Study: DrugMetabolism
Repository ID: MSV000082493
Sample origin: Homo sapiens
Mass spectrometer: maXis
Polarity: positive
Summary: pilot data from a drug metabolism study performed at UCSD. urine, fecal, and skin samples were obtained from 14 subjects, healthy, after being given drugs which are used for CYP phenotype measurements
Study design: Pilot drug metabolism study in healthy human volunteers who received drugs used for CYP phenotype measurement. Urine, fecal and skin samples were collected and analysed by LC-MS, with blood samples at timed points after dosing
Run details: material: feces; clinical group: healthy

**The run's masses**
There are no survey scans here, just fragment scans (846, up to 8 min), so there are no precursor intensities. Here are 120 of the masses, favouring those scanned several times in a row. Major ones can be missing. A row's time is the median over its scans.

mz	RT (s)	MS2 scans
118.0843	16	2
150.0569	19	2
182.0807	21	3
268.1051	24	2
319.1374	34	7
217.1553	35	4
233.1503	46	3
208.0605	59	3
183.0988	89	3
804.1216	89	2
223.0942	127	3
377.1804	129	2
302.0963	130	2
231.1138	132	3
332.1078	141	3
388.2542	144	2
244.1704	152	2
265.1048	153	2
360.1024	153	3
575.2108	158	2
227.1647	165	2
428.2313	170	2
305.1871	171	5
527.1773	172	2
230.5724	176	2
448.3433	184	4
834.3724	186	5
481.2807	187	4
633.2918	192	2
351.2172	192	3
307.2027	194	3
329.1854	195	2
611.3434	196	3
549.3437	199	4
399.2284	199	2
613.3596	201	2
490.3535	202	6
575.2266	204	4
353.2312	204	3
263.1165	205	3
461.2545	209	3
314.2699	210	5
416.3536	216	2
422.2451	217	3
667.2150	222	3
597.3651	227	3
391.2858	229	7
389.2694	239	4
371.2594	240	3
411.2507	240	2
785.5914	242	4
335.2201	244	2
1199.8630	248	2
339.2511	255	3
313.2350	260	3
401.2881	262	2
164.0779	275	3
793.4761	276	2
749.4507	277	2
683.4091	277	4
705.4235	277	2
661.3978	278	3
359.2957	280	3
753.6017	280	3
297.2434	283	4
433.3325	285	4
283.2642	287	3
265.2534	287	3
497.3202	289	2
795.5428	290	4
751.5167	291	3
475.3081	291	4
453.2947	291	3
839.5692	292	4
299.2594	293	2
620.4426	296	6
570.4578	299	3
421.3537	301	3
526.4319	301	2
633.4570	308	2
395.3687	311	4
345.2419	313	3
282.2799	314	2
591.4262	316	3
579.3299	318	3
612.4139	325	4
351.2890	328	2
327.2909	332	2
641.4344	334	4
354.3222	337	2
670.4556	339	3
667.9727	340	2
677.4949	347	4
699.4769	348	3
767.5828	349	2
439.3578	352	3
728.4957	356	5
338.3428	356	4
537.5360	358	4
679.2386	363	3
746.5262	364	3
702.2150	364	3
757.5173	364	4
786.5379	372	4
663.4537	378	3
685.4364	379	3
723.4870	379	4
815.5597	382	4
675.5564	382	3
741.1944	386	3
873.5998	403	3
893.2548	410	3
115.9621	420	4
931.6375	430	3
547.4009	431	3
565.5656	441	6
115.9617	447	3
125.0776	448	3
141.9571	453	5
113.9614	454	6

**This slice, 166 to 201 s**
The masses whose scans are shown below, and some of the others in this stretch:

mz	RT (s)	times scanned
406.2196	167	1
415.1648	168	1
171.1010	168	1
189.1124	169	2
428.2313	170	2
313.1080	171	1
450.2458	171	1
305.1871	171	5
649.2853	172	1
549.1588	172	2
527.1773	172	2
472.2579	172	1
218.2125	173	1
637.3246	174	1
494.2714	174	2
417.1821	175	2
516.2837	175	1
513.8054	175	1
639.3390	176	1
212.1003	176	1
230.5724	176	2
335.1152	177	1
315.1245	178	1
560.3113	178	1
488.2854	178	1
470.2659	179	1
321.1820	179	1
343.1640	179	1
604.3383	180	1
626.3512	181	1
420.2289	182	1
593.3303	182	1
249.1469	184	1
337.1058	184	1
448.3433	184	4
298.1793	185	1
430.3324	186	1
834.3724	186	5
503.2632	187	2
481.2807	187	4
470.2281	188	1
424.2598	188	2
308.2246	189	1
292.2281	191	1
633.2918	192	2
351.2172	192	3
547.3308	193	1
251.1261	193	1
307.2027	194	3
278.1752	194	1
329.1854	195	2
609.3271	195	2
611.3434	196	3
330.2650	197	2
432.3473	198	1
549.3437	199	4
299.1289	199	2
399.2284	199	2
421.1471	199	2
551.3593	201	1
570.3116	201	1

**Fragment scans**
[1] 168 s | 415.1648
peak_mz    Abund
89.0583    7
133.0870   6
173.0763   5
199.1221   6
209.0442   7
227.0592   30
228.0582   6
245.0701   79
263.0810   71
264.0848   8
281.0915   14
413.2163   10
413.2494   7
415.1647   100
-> By mass alone: 89.0583 C4H9O2+.

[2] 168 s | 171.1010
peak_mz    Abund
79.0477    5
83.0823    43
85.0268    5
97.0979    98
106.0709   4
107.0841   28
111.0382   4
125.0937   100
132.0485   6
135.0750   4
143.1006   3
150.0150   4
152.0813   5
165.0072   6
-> The ion is C9H15O3+. This scan alone may not settle the call.

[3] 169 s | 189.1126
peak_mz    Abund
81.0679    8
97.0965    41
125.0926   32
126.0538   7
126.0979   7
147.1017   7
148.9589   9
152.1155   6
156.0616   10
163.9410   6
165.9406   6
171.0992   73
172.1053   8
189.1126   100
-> The ion is C9H17O4+. This scan alone may not settle the call.

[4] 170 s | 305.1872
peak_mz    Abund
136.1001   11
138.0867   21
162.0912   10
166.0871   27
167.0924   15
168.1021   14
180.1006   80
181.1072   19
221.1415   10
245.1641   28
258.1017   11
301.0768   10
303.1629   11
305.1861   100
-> The ion is C17H25N2O3+. This scan alone may not settle the call. (p = 0.96).
Fragment ions:
  305.1861 precursor
  245.1641 C15H21N2O+ loss of C2H4O2
  180.1006 C10H14NO2+
  168.1021 C9H14NO2+
  166.0871 C9H12NO2+
  162.0912 C10H12NO+

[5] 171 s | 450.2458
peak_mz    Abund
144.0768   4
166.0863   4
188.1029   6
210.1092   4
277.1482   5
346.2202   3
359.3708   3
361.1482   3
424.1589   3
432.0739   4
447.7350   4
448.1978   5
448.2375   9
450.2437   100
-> No annotation.

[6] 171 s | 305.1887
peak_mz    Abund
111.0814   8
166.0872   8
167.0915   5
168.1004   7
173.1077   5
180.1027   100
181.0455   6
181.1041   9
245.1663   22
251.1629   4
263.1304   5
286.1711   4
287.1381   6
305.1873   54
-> The ion is C17H25N2O3+. This scan alone may not settle the call. (p = 0.96).
Fragment ions:
  305.1873 precursor
  245.1663 C15H21N2O+ loss of C2H4O2
  180.1027 C10H14NO2+
  173.1077 C11H13N2+
  168.1004 C9H14NO2+
  166.0872 C9H12NO2+
  111.0814 C7H11O+

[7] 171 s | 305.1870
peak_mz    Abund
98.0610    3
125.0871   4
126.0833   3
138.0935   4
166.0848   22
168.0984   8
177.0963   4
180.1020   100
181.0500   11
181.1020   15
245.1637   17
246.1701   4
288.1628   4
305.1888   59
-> Candidate ion formulas, none certain: C17H25N2O3+, score 0.66. If right, neutral C17H24N2O3, [M+H]+. If C17H25N2O3+: fragment formulas: 245.1637 C15H21N2O+, 181.1020 C14H13+, 180.1020 C10H14NO2+, 166.0848 C9H12NO2+. Mass differences fit C2H4O2 to 245.1637.

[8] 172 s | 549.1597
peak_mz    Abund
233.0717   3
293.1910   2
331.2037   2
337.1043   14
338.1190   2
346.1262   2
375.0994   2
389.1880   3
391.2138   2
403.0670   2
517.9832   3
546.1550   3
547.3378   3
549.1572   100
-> Best ion formula, uncertain: C24H30NaO13+. Another ion of the same compound would help confirm this.

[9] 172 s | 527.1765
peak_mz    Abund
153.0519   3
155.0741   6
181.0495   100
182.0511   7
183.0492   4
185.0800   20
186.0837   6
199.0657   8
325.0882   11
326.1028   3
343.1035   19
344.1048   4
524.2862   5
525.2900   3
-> [M+H]+ of C24H30O13; a weak lead is COc1cc(C(=O)OCC2OC(Oc3cc(OC)c(OC)c(OC)c3)C(O)C(O)C2O)cc(OC)c1O or something close to it. (p = 0.52). Likely class: Tannins.
Fragment ions:
  343.1035 C15H19O9+
  325.0882 C15H17O8+
  185.0800 C9H13O4+
  181.0495 C9H9O4+
Structure candidates for C24H30O13 [M+H]+, most likely first:
  0.12 COc1cc(C(=O)OCC2OC(Oc3cc(OC)c(OC)c(OC)c3)C(O)C(O)C2O)cc(OC)c1O
  0.04 COc1cc(OC)c(OC2OC(COC(=O)c3cc(OC)c(O)c(OC)c3)C(O)C(O)C2O)c(OC)c1 (in silico)
  0.84 other

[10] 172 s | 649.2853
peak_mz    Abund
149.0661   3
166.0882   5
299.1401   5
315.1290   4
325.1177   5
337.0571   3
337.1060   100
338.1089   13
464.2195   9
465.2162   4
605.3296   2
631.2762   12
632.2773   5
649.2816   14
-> Candidate ion formulas, none certain: C32H40F3N4O7+, score 0.85; C34H41N4O9+, score 0.14. If right, neutral C32H39F3N4O7, [M+H]+. If C32H40F3N4O7+: assigned ions: 631.2762 C32H38F3N4O6+, 166.0882 C6H13FNO3+. Mass differences fit H2O to 631.2762.

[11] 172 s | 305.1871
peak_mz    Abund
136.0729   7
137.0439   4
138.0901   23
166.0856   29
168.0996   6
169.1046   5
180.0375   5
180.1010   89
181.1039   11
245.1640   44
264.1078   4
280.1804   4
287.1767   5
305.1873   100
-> Best ion formula, uncertain: C17H25N2O3+. (p = 0.51).
Fragment ions:
  305.1873 precursor
  287.1767 C17H23N2O2+ loss of H2O
  245.1640 C15H21N2O+ loss of C2H4O2
  180.1010 C10H14NO2+
  168.0996 C9H14NO2+
  166.0856 C9H12NO2+
  138.0901 C8H12NO+

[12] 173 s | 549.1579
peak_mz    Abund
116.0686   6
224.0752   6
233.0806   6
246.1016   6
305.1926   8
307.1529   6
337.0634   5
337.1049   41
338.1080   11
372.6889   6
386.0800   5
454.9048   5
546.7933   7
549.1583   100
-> Comes out with scan 9, and the two masses fit one molecule, C24H30O13, as [M+H]+ there and [M+Na]+ here. The ion is then C24H30NaO13+.

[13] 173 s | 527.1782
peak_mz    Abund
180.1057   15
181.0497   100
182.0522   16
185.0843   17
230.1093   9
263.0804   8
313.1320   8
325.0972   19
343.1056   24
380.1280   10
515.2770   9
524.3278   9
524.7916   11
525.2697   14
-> Best ion formula, uncertain: C24H31O13+. This scan alone may not settle the call.

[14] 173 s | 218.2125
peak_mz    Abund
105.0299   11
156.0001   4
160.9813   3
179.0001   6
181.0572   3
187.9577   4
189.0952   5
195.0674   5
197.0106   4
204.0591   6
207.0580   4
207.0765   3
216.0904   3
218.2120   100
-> Best ion formula, uncertain: C12H28NO2+. This scan alone may not settle the call.

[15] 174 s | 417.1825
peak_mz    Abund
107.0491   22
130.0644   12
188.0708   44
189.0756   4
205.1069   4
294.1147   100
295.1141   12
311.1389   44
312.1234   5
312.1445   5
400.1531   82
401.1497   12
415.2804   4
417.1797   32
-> Likely formula C25H24N2O4 ([M+H]+, ion C25H25N2O4+). (p = 0.92).
Fragment ions:
  417.1797 precursor
  401.1497 C24H21N2O4+ loss of CH4
  400.1531 C25H22NO4+ loss of NH3
  312.1234 C18H18NO4+
  188.0708 C11H10NO2+
  130.0644 C9H8N+
  107.0491 C7H7O+

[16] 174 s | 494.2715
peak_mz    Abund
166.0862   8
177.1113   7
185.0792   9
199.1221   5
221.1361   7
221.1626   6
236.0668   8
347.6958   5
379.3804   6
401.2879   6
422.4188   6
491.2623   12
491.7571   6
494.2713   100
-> Best ion formula, uncertain: C26H40NO8+. Another ion of the same compound would help confirm this.

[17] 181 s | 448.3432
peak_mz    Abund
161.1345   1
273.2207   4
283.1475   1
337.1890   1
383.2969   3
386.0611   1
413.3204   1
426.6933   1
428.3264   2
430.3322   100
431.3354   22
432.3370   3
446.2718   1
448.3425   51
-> The ion is C27H46NO4+. (p = 1.00). Likely class: Steroids and steroid derivatives.
Fragment ions:
  448.3425 precursor
  430.3322 C27H44NO3+ loss of H2O
  273.2207 C19H29O+

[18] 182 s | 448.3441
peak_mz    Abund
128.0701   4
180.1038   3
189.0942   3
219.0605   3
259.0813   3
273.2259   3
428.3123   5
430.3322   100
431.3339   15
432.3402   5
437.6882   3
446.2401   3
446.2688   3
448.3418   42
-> The ion is C27H46NO4+. (p = 1.00). Likely class: Steroids and steroid derivatives.
Fragment ions:
  448.3418 precursor
  430.3322 C27H44NO3+ loss of H2O

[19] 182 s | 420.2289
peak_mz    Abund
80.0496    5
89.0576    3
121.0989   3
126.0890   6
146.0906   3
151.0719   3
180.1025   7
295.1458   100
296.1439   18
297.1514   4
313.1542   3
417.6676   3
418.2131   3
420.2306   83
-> Best ion formula, uncertain: C25H30N3O3+. (p = 0.71).
Fragment ions:
  420.2306 precursor
  296.1439 C22H18N+
  180.1025 C10H14NO2+
  80.0496 C5H6N+

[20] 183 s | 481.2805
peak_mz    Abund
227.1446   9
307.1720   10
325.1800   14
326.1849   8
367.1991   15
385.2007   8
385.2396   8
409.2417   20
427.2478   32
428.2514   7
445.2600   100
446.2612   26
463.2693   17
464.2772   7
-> Best ion formula, uncertain: C26H41O8+. (p = 0.64).
Fragment ions:
  463.2693 C26H39O7+ loss of H2O
  445.2600 C26H37O6+ loss of 2 H2O
  427.2478 C26H35O5+ loss of 3 H2O
  385.2396 C24H33O4+
  385.2007 C23H29O5+
  307.1720 C14H27O7+

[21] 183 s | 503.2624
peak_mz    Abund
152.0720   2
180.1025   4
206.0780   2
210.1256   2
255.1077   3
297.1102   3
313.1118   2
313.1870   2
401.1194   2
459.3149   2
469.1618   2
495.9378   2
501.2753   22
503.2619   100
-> Best ion formula, uncertain: C26H40NaO8+. Another ion of the same compound would help confirm this.

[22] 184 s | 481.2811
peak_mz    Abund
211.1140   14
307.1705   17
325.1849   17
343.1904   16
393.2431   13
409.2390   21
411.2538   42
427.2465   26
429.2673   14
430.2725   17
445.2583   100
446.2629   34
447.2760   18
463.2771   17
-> Likely formula C26H40O8 ([M+H]+, ion C26H41O8+). This scan alone may not settle the call. (p = 0.71).
Fragment ions:
  445.2583 C26H37O6+ loss of 2 H2O
  427.2465 C26H35O5+ loss of 3 H2O
  409.2390 C26H33O4+
  325.1849 C14H29O8+
  307.1705 C14H27O7+

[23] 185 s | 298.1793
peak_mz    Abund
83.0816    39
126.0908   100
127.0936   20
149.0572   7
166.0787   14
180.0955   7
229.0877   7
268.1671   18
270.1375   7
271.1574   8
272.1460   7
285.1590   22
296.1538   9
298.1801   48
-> Best ion formula, uncertain: C19H24NO2+. (p = 0.66).
Fragment ions:
  298.1801 precursor
  268.1671 C18H22NO+ loss of CH2O
  126.0908 C7H12NO+

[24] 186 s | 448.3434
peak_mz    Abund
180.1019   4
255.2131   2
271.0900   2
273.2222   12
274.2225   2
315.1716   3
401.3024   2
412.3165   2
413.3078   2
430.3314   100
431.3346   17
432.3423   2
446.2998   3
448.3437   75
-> The ion is C27H46NO4+. (p = 1.00). Likely class: Steroids and steroid derivatives.
Fragment ions:
  448.3437 precursor
  430.3314 C27H44NO3+ loss of H2O
  273.2222 C19H29O+

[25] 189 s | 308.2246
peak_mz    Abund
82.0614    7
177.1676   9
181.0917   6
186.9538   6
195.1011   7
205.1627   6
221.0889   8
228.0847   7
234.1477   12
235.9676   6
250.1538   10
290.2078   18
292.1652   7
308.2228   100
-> Best ion formula, uncertain: C18H30NO3+. This scan alone may not settle the call.

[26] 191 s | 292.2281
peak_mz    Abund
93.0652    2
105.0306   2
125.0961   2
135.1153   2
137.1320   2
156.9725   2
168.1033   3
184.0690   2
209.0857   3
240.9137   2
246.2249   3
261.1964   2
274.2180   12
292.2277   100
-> Best ion formula, uncertain: C18H30NO2+.

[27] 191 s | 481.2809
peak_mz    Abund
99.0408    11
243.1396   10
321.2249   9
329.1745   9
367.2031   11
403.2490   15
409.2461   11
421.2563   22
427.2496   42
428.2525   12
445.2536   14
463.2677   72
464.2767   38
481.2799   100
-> Likely formula C26H40O8 ([M+H]+, ion C26H41O8+). This scan alone may not settle the call. (p = 0.74).
Fragment ions:
  481.2799 precursor
  463.2677 C26H39O7+ loss of H2O
  445.2536 C26H37O6+ loss of 2 H2O
  427.2496 C26H35O5+ loss of 3 H2O
  421.2563 C24H37O6+ loss of C2H4O2
  403.2490 C24H35O5+ loss of C2H6O3
  321.2249 C16H33O6+

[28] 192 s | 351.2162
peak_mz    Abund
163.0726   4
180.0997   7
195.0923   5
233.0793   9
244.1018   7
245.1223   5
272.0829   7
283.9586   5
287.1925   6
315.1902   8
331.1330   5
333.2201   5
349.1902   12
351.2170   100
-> Best ion formula, uncertain: C20H31O5+.

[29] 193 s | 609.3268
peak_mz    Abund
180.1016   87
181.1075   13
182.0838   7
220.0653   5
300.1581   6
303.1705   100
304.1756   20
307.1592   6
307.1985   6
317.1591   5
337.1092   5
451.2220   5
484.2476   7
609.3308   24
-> Likely formula C33H44N4O7 ([M+H]+, ion C33H45N4O7+). (p = 0.78). Likely class: Tetrapyrroles and derivatives. This scan alone may not settle the call.
Fragment ions:
  609.3308 precursor
  484.2476 C31H34NO4+
  337.1092 C14H17N4O6+
  307.1592 C11H23N4O6+
  300.1581 C18H22NO3+
  180.1016 C10H14NO2+
Structure candidates for C33H44N4O7 [M+H]+, most likely first:
  0.22 CCC1=C(C)C(Cc2[nH]c(Cc3[nH]c(CC4NC(=O)C(C)=C4CCO)c(C)c3CCC(=O)O)c(CCC(=O)O)c2C)NC1=O
  0.03 CC=C1C(=O)NC(Cc2[nH]c(Cc3[nH]c(=CC4NC(=O)C(C)C4CC)c(=CO)c3CCC(=O)O)c(CCC(=O)O)c2C)C1C
  0.03 CCC1C(=O)NC(Cc2[nH]c(Cc3[nH]c(C=C4NC(=O)C(C)C4CC)c(C)c3CCC(=O)O)c(CCC(=O)O)c2C)C1=CO
  0.72 other

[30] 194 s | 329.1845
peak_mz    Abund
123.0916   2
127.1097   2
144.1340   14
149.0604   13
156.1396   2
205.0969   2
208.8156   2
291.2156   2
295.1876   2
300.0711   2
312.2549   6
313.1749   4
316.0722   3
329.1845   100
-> Best ion formula, uncertain: C17H26N2NaO3+. Another ion of the same compound would help confirm this.

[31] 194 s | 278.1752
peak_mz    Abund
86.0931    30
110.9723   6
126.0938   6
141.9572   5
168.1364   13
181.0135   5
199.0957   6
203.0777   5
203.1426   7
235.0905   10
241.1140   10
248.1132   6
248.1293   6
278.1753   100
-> The ion is C16H24NO3+. This scan alone may not settle the call.

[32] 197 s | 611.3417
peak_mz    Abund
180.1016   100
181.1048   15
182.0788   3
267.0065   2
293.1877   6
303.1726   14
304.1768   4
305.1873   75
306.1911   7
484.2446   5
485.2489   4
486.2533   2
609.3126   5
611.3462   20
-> Likely formula C33H46N4O7 ([M+H]+, ion C33H47N4O7+). This scan alone may not settle the call. (p = 0.79).
Fragment ions:
  611.3462 precursor
  485.2489 C28H37O7+
  303.1726 C22H23O+
  180.1016 C10H14NO2+

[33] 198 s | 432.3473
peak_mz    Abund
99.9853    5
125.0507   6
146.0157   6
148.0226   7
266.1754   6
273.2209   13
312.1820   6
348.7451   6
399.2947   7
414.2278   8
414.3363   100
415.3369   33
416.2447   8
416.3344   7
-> Best ion formula, uncertain: C27H46NO3+. (p = 0.86).
Fragment ions:
  414.3363 C27H44NO2+ loss of H2O
  273.2209 C19H29O+
  266.1754 C15H24NO3+

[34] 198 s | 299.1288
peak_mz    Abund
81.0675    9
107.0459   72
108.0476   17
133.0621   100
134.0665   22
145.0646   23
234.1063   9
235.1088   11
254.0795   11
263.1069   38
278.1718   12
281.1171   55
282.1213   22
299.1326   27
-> The ion is C18H19O4+. Some main peaks are unassigned, so the spectrum may be mixed.

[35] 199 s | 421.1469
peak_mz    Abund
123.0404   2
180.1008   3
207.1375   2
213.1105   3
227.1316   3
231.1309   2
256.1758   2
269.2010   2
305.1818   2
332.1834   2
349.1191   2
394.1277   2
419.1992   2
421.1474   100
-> The ion is C19H26NaO9+. Another ion of the same compound would help confirm this.

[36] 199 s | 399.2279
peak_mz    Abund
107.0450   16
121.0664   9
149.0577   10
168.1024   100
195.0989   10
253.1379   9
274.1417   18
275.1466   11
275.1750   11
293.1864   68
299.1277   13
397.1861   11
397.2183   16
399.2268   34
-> Likely formula C23H30N2O4 ([M+H]+, ion C23H31N2O4+). This scan alone may not settle the call. (p = 0.78).
Fragment ions:
  399.2268 precursor
  299.1277 C18H19O4+
  275.1750 C16H23N2O2+
  274.1417 C16H20NO3+
  195.0989 C11H15O3+
  168.1024 C9H14NO2+
  149.0577 C9H9O2+
  107.0450 C2H7N2O3+

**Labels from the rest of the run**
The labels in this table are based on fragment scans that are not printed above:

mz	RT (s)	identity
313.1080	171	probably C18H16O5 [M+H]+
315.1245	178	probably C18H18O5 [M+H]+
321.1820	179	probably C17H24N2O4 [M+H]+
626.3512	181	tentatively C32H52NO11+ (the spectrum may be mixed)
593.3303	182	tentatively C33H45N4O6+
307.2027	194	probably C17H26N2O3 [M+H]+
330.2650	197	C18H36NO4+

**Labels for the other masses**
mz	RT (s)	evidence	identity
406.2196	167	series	likely a PEG-type polymer or detergent, in a series 44.026 Da apart in neutral mass
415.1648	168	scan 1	unknown
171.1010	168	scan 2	probably C9H15O3+
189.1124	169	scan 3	probably C9H17O4+
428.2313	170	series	likely a PEG-type polymer or detergent, in a series 44.026 Da apart in neutral mass
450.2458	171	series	likely a PEG-type polymer or detergent, in a series 44.026 Da apart in neutral mass
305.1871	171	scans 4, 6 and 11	probably C17H25N2O3+
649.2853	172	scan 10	unknown
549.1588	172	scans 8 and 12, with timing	probably [M+Na]+ of the molecule that gives 527.1773 (C24H30O13)
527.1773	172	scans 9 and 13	tentatively COc1cc(C(=O)OCC2OC(Oc3cc(OC)c(OC)c(OC)c3)C(O)C(O)C2O)cc(OC)c1O or an isomer, C24H30O13 [M+H]+
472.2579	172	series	likely a PEG-type polymer or detergent, in a series 44.026 Da apart in neutral mass
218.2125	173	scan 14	tentatively C12H28NO2+
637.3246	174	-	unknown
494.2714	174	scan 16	tentatively C26H40NO8+, in a PEG-type series, so probably a contaminant
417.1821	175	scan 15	probably C25H24N2O4 [M+H]+
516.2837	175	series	likely a PEG-type polymer or detergent, in a series 44.026 Da apart in neutral mass
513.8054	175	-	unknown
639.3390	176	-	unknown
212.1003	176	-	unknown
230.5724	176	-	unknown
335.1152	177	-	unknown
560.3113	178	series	likely a PEG-type polymer or detergent, in a series 44.026 Da apart in neutral mass
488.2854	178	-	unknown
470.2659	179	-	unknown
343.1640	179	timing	probably [M+Na]+ of the molecule that gives 321.1820 (C17H24N2O4)
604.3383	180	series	likely a PEG-type polymer or detergent, in a series 44.026 Da apart in neutral mass
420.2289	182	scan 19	tentatively C25H30N3O3+
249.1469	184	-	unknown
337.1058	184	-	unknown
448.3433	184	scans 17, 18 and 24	C27H46NO4+
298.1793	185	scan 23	tentatively C19H24NO2+
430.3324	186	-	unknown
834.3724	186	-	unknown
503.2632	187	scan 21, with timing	probably [M+Na]+ of the molecule that gives 481.2807 (C26H40O8)
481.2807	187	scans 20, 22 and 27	probably C26H40O8 [M+H]+
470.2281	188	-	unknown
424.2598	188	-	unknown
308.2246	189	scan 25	tentatively C18H30NO3+
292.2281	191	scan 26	tentatively C18H30NO2+
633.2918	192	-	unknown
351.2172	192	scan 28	tentatively C20H31O5+
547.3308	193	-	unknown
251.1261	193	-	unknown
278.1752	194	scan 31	probably C16H24NO3+
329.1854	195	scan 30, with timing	probably [M+Na]+ of the molecule that gives 307.2027 (C17H26N2O3)
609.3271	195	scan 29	probably C33H44N4O7 [M+H]+
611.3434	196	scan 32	probably C33H46N4O7 [M+H]+
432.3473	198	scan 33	tentatively C27H46NO3+
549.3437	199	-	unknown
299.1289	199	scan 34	probably C18H19O4+ (the spectrum may be mixed)
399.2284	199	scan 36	probably C23H30N2O4 [M+H]+
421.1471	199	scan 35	probably C19H26NaO9+
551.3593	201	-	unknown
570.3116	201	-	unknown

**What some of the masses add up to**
- At 172 s, 2 masses probably come from one molecule, tentatively COc1cc(C(=O)OCC2OC(Oc3cc(OC)c(OC)c(OC)c3)C(O)C(O)C2O)cc(OC)c1O or an isomer (C24H30O13): 527.1773 [M+H]+ and 549.1588 [M+Na]+.
- At 179 s, 2 masses probably come from one molecule, C17H24N2O4: 321.1820 [M+H]+ and 343.1640 [M+Na]+.
- At 187 s, 2 masses probably come from one molecule, C26H40O8: 481.2807 [M+H]+ and 503.2632 [M+Na]+.
- At 194 s, 2 masses probably come from one molecule, C17H26N2O3: 307.2027 [M+H]+ and 329.1854 [M+Na]+.